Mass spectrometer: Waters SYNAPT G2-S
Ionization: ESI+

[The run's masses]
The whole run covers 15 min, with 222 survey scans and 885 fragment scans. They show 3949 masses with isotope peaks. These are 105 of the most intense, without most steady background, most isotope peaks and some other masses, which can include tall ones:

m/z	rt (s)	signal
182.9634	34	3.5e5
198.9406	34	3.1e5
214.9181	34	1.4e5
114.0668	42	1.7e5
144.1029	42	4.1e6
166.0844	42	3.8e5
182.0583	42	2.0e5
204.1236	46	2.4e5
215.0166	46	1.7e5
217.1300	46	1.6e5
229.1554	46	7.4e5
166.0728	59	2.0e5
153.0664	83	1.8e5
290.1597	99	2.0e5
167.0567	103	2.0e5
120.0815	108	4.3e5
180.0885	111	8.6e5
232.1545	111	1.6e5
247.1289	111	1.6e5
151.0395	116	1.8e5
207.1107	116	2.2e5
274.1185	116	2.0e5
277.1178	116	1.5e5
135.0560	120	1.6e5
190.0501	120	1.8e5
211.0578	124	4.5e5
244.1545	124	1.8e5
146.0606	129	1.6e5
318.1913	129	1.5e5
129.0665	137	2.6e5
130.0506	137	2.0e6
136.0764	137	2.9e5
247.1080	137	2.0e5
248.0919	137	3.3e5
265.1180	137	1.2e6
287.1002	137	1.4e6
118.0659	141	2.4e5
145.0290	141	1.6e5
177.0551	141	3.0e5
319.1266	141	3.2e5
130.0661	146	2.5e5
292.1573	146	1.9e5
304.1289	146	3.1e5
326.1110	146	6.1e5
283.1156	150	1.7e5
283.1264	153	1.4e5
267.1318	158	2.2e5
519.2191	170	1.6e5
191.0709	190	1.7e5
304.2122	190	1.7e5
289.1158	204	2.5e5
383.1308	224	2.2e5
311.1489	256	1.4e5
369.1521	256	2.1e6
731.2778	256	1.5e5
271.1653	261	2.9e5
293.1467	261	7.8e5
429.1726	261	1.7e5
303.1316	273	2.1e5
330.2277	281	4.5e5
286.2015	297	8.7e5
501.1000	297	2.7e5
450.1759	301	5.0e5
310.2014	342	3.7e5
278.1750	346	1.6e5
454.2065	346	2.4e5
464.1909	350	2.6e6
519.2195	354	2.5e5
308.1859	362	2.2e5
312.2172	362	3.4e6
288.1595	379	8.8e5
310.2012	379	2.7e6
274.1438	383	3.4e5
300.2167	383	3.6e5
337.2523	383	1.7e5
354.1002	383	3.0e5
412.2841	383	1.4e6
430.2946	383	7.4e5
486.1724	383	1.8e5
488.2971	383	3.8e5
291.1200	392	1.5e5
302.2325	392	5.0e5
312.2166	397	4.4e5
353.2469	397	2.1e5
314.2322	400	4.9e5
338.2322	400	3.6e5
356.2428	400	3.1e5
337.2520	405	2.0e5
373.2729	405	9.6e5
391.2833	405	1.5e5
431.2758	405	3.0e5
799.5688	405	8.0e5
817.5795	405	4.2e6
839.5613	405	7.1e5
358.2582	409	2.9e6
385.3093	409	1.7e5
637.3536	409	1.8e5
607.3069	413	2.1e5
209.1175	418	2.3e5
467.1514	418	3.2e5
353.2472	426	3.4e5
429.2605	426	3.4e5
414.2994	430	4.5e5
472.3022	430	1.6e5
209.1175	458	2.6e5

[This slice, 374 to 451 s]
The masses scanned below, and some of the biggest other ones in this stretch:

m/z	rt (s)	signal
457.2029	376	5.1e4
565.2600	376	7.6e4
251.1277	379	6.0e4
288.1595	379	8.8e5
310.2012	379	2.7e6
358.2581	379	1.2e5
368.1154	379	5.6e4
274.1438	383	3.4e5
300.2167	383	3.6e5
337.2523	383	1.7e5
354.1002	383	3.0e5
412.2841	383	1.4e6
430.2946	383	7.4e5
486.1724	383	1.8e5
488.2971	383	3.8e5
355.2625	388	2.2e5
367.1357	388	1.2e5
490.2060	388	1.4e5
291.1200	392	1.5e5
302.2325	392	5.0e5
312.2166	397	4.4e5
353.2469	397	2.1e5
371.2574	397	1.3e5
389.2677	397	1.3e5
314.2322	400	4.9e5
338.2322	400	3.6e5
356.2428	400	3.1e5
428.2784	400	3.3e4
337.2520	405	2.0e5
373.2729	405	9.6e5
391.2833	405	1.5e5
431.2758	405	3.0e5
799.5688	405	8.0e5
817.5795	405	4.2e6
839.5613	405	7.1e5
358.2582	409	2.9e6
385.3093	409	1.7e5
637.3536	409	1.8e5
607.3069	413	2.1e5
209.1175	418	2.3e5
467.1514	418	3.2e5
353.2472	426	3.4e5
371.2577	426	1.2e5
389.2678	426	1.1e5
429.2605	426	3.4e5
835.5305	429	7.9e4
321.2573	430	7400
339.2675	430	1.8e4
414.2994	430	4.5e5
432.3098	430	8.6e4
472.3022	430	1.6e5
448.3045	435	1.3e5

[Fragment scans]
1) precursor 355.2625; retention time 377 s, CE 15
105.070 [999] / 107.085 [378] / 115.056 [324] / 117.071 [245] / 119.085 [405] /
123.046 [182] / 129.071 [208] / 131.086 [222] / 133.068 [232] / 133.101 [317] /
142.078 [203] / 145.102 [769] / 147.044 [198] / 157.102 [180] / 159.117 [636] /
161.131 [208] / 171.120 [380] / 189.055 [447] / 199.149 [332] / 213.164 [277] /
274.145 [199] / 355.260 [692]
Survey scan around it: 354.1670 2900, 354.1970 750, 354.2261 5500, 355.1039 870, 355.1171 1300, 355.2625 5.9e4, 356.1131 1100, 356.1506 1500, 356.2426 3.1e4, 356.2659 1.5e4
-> Best ion formula, uncertain: C24H35O2+. (p = 0.84)

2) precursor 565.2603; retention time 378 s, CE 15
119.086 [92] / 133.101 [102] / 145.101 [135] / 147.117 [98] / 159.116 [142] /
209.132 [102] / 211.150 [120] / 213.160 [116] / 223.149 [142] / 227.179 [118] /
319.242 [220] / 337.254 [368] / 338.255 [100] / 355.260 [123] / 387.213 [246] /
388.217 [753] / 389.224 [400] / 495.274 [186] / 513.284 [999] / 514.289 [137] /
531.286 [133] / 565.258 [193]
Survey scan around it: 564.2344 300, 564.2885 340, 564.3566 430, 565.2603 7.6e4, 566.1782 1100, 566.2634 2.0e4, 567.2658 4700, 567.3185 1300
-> Best ion formula, uncertain: C27H42NaO11+. A better scan would help confirm this.

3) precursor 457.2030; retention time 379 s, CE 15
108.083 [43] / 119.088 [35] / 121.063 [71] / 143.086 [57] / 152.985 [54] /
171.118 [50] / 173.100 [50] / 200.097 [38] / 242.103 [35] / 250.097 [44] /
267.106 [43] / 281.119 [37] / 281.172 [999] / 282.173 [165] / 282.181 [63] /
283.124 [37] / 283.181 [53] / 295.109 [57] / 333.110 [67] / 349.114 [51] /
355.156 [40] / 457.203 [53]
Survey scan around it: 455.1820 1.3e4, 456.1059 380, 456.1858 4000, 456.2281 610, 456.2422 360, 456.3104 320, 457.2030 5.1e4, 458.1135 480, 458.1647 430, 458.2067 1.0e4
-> Mass differences fit C6H8O6 to 281.172. Fragments with one fitting formula: 143.086 C11H11+.

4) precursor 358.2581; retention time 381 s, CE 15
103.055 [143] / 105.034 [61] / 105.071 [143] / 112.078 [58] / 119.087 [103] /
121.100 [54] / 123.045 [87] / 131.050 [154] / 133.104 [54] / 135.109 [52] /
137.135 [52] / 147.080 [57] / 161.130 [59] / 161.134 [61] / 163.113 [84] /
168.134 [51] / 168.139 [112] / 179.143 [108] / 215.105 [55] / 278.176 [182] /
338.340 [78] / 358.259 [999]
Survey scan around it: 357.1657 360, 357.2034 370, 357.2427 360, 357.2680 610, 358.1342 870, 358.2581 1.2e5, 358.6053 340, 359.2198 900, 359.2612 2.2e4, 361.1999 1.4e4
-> Fragments with one fitting formula: 119.087 C9H11+, 105.071 C8H9+, 103.055 C8H7+.

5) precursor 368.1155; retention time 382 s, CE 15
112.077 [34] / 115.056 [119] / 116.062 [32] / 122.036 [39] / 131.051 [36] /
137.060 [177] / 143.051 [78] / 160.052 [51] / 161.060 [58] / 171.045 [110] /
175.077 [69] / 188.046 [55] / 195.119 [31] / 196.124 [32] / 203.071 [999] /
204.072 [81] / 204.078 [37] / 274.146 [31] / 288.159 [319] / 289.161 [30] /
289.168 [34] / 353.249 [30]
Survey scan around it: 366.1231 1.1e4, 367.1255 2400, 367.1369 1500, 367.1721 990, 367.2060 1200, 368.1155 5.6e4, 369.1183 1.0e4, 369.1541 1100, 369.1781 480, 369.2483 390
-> C17H22NO6S+; most likely C17H21NO6S as [M+H]+. No structure assigned. (p = 0.93).
Chance of each structure for C17H21NO6S [M+H]+:
- COc1cc(C=CC=CC(=O)N2CCCCC2)ccc1OS(=O)(=O)O (in silico): 0.21
- something else: 0.79

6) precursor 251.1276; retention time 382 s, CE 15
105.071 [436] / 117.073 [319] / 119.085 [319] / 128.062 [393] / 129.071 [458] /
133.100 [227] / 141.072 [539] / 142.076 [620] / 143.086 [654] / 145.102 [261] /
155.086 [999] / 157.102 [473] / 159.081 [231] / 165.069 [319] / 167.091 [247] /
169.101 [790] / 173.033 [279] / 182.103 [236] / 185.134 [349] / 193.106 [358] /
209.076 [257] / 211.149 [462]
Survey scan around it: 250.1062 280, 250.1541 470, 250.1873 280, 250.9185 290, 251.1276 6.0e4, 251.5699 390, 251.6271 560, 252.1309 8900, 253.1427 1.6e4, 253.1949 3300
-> The ion is C14H19O4+. Some main peaks are unassigned, so the spectrum may be mixed.

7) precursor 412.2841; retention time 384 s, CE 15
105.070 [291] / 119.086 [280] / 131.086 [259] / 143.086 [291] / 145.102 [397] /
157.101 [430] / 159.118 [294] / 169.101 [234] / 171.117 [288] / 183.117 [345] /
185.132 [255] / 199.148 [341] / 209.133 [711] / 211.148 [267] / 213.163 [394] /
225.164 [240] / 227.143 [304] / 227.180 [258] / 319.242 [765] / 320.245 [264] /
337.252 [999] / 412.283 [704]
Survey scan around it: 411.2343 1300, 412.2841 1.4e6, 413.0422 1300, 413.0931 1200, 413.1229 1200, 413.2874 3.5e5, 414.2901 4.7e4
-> C26H38NO3+; most likely C26H41NO5 as [M+H-2H2O]+. No structure assigned. (p = 0.87) Class: Steroids and steroid derivatives.

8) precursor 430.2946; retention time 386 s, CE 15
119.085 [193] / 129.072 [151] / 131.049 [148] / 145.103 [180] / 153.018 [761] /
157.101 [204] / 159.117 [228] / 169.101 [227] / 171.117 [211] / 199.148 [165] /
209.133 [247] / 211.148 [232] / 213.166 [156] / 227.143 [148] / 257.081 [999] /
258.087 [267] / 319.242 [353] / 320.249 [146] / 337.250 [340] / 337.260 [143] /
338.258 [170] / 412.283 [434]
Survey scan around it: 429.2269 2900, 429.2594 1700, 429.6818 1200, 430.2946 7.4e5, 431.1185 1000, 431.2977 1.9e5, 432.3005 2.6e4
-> Elutes with scan 7, and the two masses fit one molecule, C26H41NO5, as [M+H-2H2O]+ there and [M+H-H2O]+ here. So this ion is probably C26H40NO4+.

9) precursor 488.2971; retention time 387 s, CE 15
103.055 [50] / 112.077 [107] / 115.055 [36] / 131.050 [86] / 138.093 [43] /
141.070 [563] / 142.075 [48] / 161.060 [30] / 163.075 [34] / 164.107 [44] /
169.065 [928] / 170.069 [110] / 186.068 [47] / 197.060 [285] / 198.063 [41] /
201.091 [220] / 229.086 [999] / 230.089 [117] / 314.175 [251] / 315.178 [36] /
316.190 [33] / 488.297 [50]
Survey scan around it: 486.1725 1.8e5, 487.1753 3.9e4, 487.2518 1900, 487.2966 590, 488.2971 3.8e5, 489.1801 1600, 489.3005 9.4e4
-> Tentatively glycocholic acid, CC(CCC(=O)NCC(=O)O)C1CCC2C3C(O)CC4CC(O)CCC4(C)C3CC(O)C12C or a related isomer (C26H43NO6, [M+Na]+). (p = 0.58). Class: Steroids and steroid derivatives.
Chance of each structure for C26H43NO6 [M+Na]+:
- glycohyocholic acid, CC(CCC(=O)NCC(=O)O)C1CCC2C3C(O)C(O)C4CC(O)CCC4(C)C3CCC12C: 0.08
- glycocholic acid, CC(CCC(=O)NCC(=O)O)C1CCC2C3C(O)CC4CC(O)CCC4(C)C3CC(O)C12C: 0.08
- something else: 0.84

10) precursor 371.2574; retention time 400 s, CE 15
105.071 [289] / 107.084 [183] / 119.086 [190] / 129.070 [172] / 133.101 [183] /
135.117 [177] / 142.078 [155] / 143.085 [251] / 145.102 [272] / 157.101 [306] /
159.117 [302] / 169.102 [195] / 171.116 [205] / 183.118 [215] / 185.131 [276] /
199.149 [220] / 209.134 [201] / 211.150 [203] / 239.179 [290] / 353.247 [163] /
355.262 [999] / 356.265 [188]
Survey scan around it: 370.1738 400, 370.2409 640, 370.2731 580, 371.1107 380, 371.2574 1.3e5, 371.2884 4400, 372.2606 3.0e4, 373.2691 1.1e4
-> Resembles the [M+H-H2O]+ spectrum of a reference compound (CC(C=CC(=O)O)C1CCC2C3C(O)CC4CC(O)CCC4(C)C3CCC12C, m/z 373.2737); the precursor differs by -H2. Ion formula C24H35O3+. Treat the relationship as a lead only.

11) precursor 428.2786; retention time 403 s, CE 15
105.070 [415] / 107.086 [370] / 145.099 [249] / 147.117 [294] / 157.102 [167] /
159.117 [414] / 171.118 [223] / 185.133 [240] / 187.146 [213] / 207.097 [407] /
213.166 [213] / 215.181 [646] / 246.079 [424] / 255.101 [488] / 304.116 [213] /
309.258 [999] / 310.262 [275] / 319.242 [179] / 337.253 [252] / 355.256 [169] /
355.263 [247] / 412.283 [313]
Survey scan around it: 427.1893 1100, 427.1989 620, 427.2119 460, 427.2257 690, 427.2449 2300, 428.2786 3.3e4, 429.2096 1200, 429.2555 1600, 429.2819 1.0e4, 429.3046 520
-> Best ion formula, uncertain: C26H38NO4+. This ion alone may not settle the call. (p = 0.74)

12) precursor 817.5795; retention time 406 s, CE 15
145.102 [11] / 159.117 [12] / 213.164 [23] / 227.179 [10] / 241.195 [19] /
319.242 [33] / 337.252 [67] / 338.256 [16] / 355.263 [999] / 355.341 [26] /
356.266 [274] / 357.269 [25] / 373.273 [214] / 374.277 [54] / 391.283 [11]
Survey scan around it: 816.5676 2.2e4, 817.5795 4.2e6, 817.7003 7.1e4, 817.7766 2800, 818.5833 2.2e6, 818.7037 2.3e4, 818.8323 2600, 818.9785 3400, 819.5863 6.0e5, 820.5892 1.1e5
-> Best ion formula, uncertain: C48H81O10+. (p = 0.72)

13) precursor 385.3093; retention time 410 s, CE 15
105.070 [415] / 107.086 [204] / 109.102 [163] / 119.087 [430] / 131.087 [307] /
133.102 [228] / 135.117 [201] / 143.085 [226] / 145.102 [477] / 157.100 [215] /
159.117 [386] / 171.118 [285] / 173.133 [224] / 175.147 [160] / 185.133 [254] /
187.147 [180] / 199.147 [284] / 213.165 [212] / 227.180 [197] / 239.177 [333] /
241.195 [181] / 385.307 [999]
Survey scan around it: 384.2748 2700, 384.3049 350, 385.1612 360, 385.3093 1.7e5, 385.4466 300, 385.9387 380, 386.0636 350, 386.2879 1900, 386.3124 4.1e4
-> The ion is C26H41O2+. (p = 1.00) Class: Steroids and steroid derivatives.

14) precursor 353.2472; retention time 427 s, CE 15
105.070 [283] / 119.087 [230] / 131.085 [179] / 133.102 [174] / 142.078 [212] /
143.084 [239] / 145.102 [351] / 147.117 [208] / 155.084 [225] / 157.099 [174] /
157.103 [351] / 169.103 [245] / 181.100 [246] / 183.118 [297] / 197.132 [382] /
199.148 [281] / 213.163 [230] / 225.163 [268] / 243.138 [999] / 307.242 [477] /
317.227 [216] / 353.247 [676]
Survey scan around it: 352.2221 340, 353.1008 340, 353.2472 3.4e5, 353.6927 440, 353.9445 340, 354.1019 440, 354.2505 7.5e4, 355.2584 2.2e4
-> The ion is C24H33O2+. (p = 1.00) Class: Steroids and steroid derivatives.

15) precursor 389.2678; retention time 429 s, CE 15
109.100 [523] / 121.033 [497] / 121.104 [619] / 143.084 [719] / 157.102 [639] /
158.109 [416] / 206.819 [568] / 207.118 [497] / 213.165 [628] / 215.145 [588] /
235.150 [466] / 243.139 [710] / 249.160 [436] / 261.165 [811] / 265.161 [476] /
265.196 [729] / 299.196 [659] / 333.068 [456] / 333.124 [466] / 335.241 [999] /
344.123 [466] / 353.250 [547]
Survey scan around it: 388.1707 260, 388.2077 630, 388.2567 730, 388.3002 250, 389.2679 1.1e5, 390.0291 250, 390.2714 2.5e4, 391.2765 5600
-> Best ion formula, uncertain: C24H37O4+. Some main peaks are unassigned, so the spectrum may be mixed.

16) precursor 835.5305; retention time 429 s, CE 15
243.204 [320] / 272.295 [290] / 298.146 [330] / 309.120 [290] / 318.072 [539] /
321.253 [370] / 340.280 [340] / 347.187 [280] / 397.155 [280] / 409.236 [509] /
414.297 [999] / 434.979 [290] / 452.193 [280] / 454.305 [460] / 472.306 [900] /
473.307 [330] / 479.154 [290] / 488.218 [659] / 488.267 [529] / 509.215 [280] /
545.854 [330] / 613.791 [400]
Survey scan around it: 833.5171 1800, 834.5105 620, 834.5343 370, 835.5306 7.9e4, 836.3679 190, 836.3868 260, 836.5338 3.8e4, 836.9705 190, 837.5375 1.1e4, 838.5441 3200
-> The ion is C48H76NaO10+. This ion alone may not settle the call. (p = 0.96)

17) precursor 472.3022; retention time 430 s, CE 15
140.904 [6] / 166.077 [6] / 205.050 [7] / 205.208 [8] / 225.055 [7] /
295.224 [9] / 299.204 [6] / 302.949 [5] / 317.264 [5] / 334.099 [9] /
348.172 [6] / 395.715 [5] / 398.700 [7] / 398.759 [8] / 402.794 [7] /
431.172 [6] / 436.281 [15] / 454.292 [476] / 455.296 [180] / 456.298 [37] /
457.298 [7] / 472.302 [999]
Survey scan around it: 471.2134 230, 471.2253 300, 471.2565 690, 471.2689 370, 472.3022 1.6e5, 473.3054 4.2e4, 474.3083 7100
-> Best ion formula, uncertain: C26H43NNaO5+. (p = 0.56)

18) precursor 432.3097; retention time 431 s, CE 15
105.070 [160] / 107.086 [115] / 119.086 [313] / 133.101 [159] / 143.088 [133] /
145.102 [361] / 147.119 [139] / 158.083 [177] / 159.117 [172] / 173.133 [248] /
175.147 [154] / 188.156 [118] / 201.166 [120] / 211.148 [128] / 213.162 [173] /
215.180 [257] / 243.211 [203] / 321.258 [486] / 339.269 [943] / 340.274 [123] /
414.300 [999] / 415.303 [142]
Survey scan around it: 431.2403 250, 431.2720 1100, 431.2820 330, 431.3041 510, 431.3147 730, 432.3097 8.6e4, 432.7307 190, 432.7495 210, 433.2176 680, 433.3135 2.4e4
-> The ion is C26H42NO4+. (p = 1.00)

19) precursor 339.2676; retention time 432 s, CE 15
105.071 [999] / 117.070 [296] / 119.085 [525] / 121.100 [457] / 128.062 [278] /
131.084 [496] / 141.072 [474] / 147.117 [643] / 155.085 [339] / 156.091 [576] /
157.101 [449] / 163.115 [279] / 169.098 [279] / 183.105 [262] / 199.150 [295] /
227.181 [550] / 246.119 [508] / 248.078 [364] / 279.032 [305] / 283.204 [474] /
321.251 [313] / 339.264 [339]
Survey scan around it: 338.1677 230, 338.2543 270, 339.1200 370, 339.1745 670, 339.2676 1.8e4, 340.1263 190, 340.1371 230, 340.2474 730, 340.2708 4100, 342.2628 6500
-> Elutes with scan 18, whose fragments include this mass, so it may be a piece formed before the scan. From this scan alone: The ion is C24H35O+. Possibly formed in the source. Some main peaks are unassigned, so the spectrum may be mixed.

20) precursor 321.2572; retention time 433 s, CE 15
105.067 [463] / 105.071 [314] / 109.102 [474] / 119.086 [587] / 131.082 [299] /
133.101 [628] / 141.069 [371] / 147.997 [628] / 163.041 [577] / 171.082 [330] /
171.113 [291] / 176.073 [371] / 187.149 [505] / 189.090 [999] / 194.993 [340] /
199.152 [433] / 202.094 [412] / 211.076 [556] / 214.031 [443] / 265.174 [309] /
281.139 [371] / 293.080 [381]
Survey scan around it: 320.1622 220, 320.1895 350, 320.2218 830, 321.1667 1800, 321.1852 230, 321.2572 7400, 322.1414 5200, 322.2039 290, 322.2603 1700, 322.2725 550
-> Elutes with scan 18, which has this ion among its fragments, so it may be a piece broken off in the ion source. Going by this scan only: The ion is C24H33+. Possibly formed in the source. Some main peaks are unassigned, so the spectrum may be mixed.

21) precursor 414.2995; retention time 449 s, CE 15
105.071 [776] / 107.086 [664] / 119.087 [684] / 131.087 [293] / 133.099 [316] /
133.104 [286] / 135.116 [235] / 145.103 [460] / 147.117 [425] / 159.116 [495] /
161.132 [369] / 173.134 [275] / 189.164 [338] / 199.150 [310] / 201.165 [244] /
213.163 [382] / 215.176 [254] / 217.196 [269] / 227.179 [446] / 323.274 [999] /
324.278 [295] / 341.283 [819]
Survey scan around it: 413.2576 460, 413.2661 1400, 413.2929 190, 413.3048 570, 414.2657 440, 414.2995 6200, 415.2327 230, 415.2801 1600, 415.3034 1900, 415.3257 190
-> Best ion formula, uncertain: C26H40NO3+. (p = 0.63)

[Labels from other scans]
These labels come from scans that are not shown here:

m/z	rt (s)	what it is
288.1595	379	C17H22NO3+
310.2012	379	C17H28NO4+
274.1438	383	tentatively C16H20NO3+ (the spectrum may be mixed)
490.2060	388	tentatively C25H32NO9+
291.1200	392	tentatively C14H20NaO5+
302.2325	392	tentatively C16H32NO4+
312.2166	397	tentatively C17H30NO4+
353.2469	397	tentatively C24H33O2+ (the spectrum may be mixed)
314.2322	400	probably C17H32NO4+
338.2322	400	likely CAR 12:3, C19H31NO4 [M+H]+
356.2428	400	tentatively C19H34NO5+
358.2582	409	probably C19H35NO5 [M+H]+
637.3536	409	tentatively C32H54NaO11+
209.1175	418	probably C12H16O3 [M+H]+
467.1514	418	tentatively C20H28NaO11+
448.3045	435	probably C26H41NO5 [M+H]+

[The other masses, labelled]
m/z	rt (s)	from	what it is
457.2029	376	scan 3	unlabelled
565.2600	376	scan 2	tentatively C27H42NaO11+
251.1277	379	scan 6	probably C14H19O4+ (the spectrum may be mixed)
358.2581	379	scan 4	unlabelled
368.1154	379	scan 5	probably C17H21NO6S [M+H]+
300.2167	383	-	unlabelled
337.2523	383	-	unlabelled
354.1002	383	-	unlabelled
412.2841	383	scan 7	probably C26H41NO5 [M+H-2H2O]+
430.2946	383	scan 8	tentatively C26H40NO4+
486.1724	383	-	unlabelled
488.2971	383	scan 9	tentatively glycocholic acid or an isomer, C26H43NO6 [M+Na]+
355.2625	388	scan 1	tentatively C24H35O2+
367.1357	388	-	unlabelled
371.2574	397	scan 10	C24H35O3+
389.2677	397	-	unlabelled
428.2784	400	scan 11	tentatively C26H38NO4+
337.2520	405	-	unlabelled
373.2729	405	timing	probably an in-source fragment of the molecule that gives 817.5795 (tentatively C48H80O10)
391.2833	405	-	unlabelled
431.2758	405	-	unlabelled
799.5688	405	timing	probably [M+H-H2O]+ of the molecule that gives 817.5795 (tentatively C48H80O10)
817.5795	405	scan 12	tentatively C48H81O10+, which with 839.5613, 799.5688 and 373.2729 fits [M+H]+ of C48H80O10
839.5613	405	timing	probably [M+Na]+ of the molecule that gives 817.5795 (tentatively C48H80O10)
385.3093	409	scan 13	C26H41O2+
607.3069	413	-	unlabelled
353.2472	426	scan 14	C24H33O2+
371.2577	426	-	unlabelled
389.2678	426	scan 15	tentatively C24H37O4+ (the spectrum may be mixed)
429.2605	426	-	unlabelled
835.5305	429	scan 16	probably C48H76NaO10+
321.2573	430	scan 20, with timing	C24H33+, probably an in-source fragment of the molecule that gives 432.3098 (C26H42NO4+)
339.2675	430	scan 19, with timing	C24H35O+, probably an in-source fragment of the molecule that gives 432.3098 (C26H42NO4+)
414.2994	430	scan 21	tentatively C26H40NO3+
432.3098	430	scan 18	C26H42NO4+
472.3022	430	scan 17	tentatively C26H43NNaO5+

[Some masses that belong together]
- At 405 s, 4 masses probably come from one molecule, C48H80O10: 817.5795 [M+H]+, 839.5613 [M+Na]+, 799.5688 [M+H-H2O]+ and 373.2729 fragment.